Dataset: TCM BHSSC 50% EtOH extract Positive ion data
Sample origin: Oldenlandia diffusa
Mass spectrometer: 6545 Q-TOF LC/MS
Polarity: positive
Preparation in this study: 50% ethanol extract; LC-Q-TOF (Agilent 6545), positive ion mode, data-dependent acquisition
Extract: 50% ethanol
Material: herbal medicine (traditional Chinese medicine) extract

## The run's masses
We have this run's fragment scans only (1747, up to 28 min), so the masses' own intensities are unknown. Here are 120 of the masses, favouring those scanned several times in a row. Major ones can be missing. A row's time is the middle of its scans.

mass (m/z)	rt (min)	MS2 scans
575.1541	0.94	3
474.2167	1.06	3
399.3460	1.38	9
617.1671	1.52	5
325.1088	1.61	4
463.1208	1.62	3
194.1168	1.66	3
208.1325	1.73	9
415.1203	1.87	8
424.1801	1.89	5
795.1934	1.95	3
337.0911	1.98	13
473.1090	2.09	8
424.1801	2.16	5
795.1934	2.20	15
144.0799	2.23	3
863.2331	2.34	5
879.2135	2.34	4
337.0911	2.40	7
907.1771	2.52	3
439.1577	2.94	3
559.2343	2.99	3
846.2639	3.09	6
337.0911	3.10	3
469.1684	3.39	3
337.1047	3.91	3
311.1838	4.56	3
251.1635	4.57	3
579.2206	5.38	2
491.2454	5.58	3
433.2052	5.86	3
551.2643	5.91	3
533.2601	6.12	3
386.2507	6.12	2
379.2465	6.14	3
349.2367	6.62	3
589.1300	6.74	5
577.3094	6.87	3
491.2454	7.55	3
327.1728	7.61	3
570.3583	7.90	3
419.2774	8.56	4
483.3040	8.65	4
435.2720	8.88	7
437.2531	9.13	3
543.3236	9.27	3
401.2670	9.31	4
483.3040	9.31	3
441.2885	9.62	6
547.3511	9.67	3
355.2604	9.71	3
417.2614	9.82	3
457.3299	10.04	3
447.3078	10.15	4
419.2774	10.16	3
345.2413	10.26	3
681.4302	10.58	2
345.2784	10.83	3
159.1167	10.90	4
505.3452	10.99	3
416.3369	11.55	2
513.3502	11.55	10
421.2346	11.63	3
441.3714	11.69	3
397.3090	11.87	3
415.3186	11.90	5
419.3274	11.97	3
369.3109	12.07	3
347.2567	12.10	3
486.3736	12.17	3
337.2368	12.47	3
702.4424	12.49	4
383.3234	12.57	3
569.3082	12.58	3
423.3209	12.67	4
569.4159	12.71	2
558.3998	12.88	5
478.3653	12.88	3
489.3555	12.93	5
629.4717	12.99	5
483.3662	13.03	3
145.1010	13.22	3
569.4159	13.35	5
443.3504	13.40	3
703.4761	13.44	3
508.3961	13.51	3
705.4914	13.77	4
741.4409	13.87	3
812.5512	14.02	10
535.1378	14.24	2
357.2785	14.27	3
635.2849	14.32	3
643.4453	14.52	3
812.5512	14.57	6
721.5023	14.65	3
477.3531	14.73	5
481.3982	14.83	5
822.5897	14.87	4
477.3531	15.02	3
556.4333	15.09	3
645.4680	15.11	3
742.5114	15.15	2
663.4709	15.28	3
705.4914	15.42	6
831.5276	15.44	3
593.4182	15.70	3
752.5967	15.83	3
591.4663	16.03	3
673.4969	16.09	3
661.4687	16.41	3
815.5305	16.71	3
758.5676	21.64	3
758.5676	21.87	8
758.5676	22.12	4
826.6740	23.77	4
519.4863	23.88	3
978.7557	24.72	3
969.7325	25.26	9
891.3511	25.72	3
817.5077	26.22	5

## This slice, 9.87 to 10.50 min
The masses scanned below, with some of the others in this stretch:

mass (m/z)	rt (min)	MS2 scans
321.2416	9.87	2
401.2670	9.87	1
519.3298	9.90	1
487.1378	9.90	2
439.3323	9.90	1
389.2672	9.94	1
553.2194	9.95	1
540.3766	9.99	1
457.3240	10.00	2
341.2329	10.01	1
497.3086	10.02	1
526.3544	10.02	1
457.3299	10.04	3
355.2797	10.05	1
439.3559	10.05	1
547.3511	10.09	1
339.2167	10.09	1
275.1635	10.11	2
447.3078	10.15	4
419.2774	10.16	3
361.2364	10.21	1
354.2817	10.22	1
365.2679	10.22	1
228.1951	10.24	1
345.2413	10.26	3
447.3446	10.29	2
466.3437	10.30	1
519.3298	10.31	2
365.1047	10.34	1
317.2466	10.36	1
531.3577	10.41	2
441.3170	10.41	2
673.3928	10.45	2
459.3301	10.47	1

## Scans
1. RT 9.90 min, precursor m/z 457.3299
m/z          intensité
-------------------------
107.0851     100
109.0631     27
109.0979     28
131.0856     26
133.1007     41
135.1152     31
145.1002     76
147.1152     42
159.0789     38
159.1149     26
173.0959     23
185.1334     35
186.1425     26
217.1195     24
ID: Tentative composition C29H45O4+. Confidence 0.87.
Chance of each structure for C29H44O4 [M+H]+:
CC(C)=CCCC1=C2C(CC3(C)C2CC(O)C2C4(C)CCC(O)C(C)C4CCC23C)OC1=O, p=29%
something else, p=71%

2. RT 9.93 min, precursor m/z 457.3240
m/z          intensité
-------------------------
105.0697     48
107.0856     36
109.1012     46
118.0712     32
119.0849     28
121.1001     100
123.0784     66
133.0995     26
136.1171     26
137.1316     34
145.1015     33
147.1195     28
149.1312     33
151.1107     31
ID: Low-mass fragments fit 145.1015 C11H13+, 119.0849 C9H11+, 109.1012 C8H13+, 107.0856 C8H11+, 105.0697 C8H9+. No confident formula. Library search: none.

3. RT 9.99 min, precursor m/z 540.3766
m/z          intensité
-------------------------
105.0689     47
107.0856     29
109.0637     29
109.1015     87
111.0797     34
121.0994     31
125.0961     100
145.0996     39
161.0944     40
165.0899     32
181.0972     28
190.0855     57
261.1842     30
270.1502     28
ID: Low-mass fragments fit 109.1015 C8H13+, 107.0856 C8H11+. No confident formula. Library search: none.

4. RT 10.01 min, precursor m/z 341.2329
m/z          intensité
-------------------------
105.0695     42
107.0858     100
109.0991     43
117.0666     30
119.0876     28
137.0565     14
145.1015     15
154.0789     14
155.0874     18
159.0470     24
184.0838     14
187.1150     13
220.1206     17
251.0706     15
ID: Tentative composition C19H33O5+. This ion alone may not settle the call. Much of the strong signal is not assigned to this ion.

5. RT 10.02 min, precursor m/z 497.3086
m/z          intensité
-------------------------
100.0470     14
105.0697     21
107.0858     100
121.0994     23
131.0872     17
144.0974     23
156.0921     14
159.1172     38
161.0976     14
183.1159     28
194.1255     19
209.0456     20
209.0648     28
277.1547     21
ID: Low-mass fragments fit 159.1172 C12H15+, 107.0858 C8H11+, 105.0697 C8H9+. No confident formula. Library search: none.

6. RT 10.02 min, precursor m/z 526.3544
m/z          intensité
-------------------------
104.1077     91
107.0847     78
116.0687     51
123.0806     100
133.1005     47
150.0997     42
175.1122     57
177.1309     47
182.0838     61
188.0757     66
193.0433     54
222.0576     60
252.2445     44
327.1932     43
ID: Low-mass fragments fit 104.1077 C5H14NO+. Commonly read as 104.1077 (choline), though other structures fit. No confident formula. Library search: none.

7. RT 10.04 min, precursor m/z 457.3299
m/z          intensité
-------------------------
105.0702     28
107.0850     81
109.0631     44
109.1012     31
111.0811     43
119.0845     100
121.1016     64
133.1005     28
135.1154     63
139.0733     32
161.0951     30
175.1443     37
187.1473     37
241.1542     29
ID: Tentative composition C29H45O4+. Confidence 0.78.

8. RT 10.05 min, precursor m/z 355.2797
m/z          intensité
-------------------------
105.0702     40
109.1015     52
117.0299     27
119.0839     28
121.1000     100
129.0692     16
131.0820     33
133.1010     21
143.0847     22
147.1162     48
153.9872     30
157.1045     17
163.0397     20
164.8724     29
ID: Low-mass fragments fit 147.1162 C11H15+, 129.0692 C10H9+, 109.1015 C8H13+, 105.0702 C8H9+. No confident formula. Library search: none.

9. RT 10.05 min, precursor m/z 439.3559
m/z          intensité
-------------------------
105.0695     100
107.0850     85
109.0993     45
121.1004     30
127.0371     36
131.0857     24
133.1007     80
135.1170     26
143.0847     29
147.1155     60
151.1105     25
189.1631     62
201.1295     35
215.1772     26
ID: Low-mass fragments fit 135.1170 C10H15+, 131.0857 C10H11+, 107.0850 C8H11+, 105.0695 C8H9+. No confident formula. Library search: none.

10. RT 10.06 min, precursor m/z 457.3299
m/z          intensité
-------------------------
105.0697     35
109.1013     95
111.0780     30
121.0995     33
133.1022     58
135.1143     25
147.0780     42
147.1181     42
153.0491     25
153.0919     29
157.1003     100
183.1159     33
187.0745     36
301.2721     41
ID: Tentative composition C29H45O4+. Confidence 0.80.
Chance of each structure for C29H44O4 [M+H]+:
CC(C)=CCCC1=C2C(CC3(C)C2CC(O)C2C4(C)CCC(O)C(C)C4CCC23C)OC1=O, p=13%
something else, p=87%

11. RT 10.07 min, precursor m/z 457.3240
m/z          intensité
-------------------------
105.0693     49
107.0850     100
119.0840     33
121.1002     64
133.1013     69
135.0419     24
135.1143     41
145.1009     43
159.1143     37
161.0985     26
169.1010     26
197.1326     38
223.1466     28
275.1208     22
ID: Low-mass fragments fit 169.1010 C13H13+, 145.1009 C11H13+, 107.0850 C8H11+, 105.0693 C8H9+. No confident formula. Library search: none.

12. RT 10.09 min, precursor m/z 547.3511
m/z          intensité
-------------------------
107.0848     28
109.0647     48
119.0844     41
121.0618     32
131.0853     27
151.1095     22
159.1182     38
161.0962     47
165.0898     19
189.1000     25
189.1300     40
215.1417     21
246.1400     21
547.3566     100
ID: Low-mass fragments fit 131.0853 C10H11+. No confident formula. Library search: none.

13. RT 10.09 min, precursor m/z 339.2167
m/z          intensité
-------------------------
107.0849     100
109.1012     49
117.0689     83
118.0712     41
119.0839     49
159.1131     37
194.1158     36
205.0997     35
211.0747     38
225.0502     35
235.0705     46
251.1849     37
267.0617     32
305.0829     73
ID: Tentative composition C19H31O5+. Much of the strong signal is not assigned to this ion.

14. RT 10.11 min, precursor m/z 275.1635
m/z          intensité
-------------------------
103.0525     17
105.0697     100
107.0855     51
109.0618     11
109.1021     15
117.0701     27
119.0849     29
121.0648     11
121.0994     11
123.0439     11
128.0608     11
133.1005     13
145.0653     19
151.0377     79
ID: The ion is C17H23O3+. Confidence 1.00.

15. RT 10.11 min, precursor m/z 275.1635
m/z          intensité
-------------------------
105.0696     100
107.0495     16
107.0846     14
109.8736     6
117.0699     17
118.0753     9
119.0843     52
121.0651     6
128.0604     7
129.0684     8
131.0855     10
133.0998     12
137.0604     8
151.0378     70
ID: The ion is C17H23O3+. Confidence 1.00.

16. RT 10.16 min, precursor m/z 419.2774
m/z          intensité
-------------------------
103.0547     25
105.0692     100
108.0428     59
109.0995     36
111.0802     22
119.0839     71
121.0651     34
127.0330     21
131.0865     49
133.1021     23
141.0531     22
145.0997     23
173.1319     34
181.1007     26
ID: Tentative composition C25H39O5+. This scan alone may not settle the call. Confidence 0.84.

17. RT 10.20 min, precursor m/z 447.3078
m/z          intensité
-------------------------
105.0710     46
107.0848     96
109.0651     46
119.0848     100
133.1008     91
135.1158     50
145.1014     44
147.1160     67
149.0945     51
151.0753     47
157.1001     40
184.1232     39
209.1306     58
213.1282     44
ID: Tentative composition C27H43O5+. This ion alone may not settle the call. Confidence 0.55.

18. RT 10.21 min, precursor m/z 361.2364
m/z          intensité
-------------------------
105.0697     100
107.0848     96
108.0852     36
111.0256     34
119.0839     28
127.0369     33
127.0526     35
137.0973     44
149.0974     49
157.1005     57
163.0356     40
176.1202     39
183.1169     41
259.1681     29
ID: The ion is C22H33O4+. Confidence 0.93.

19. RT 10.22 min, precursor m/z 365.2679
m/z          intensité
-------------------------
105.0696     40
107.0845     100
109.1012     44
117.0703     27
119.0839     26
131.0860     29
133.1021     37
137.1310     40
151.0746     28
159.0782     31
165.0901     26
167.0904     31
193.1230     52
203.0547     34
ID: Tentative composition C22H37O4+. Confidence 0.83.

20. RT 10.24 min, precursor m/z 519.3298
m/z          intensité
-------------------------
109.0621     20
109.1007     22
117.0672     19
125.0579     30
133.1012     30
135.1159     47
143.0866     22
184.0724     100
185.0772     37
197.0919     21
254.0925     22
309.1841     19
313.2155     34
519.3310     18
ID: Low-mass fragments fit 109.1007 C8H13+. No confident formula. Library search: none.

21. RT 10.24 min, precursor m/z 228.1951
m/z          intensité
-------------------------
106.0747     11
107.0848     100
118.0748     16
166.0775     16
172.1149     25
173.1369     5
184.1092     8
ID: Tentative composition C13H26NO2+. Confidence 0.79.

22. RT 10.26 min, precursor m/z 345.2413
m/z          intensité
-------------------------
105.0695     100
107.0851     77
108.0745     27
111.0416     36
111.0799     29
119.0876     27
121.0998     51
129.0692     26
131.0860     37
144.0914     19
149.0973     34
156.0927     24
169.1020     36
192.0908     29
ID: Tentative composition C22H33O3+. Confidence 0.85.
Chance of each structure for C22H32O3 [M+H]+:
Metenolone acetate, CC(=O)OC1CCC2C3CCC4CC(=O)C=C(C)C4(C)C3CCC12C, p=23%
something else, p=77%

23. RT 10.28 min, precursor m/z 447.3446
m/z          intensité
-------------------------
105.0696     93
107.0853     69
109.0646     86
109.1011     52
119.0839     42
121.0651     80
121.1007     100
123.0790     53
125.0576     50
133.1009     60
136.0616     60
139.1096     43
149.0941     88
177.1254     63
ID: Likely formula C26H48O4 ([M+Na]+, ion C26H48NaO4+). This ion alone may not settle the call. Confidence 0.79.

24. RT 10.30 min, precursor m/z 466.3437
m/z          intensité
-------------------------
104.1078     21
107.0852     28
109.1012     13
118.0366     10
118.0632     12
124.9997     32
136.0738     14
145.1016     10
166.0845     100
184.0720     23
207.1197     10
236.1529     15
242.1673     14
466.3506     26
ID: Low-mass fragments fit 145.1016 C11H13+, 109.1012 C8H13+, 107.0852 C8H11+, 104.1078 C5H14NO+. Commonly read as 104.1078 (choline), though other structures fit. No confident formula. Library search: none.

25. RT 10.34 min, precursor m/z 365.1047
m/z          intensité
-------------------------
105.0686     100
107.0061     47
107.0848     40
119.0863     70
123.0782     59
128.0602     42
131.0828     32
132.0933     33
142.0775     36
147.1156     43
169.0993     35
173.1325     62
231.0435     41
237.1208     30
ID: Low-mass fragments fit 173.1325 C13H17+, 119.0863 C9H11+. No confident formula. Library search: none.

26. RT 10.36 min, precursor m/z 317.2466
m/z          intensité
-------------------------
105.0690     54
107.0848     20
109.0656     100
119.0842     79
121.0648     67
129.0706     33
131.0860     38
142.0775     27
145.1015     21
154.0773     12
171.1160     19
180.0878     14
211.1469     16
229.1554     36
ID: Likely formula C21H32O2 ([M+H]+, ion C21H33O2+). Confidence 0.92.
Chance of each structure for C21H32O2 [M+H]+:
Norboletone, CCC1(O)CCC2C3CCC4=CC(=O)CCC4C3CCC21CC, p=46%
CCOC1CCC2C3CCC4=C(CCC(=O)C4)C3CCC12CC, p=8%
CCC1(O)CCC2C3CCC4CC(=O)C=CC4(C)C3CCC21C, p=6%
Calusterone, CC1CC2=CC(=O)CCC2(C)C2CCC3(C)C(CCC3(C)O)C12, p=6%
CC(O)C1CCC2C3CCC4CC(=O)C=CC4(C)C3CCC12C, p=4%
something else, p=30%

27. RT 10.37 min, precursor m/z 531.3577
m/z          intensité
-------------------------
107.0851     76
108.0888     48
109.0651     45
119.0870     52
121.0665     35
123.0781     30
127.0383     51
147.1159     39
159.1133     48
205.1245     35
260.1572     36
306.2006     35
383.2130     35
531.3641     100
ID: Low-mass fragments fit 107.0851 C8H11+. No confident formula. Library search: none.

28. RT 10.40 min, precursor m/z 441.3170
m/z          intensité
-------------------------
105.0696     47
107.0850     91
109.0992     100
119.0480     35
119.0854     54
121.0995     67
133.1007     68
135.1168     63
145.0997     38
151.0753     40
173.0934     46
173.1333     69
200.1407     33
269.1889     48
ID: Low-mass fragments fit 135.1168 C10H15+, 119.0854 C9H11+, 107.0850 C8H11+, 105.0696 C8H9+. No confident formula. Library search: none.

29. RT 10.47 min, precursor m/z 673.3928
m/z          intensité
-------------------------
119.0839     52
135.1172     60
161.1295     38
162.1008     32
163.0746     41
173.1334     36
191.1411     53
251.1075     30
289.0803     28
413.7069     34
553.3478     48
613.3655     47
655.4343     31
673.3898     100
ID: Low-mass fragments fit 135.1172 C10H15+. Tentative formulas, best first: C36H58NaO10+ 0.10. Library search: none.

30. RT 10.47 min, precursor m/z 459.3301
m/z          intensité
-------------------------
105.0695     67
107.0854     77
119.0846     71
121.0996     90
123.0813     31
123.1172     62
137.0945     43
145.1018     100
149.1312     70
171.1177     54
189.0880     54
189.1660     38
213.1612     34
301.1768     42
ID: Low-mass fragments fit 145.1018 C11H13+, 123.1172 C9H15+, 123.0813 C8H11O+, 107.0854 C8H11+, 105.0695 C8H9+. No confident formula. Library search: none.

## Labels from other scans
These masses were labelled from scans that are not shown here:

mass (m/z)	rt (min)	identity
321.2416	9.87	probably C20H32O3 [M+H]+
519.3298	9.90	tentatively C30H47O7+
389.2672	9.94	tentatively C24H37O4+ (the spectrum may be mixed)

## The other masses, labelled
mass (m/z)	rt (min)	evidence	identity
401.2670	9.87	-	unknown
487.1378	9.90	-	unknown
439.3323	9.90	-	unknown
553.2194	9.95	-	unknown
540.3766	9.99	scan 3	unknown
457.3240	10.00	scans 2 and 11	unknown
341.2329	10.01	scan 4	tentatively C19H33O5+ (the spectrum may be mixed)
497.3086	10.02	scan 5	unknown
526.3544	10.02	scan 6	unknown
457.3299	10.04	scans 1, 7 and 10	tentatively C29H45O4+
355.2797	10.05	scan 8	unknown
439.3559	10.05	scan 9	unknown
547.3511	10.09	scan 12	unknown
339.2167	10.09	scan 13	tentatively C19H31O5+ (the spectrum may be mixed)
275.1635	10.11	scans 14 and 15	C17H23O3+
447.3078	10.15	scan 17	tentatively C27H43O5+
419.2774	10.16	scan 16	tentatively C25H39O5+
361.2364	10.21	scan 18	C22H33O4+
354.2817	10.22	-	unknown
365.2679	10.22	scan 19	tentatively C22H37O4+
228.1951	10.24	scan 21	tentatively C13H26NO2+
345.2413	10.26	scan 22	tentatively C22H33O3+
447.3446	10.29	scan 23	probably C26H48O4 [M+Na]+
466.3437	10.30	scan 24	unknown
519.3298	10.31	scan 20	unknown
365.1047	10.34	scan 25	unknown
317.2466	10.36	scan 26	probably C21H32O2 [M+H]+
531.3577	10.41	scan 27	unknown
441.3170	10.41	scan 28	unknown
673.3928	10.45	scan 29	unknown
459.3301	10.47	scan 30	unknown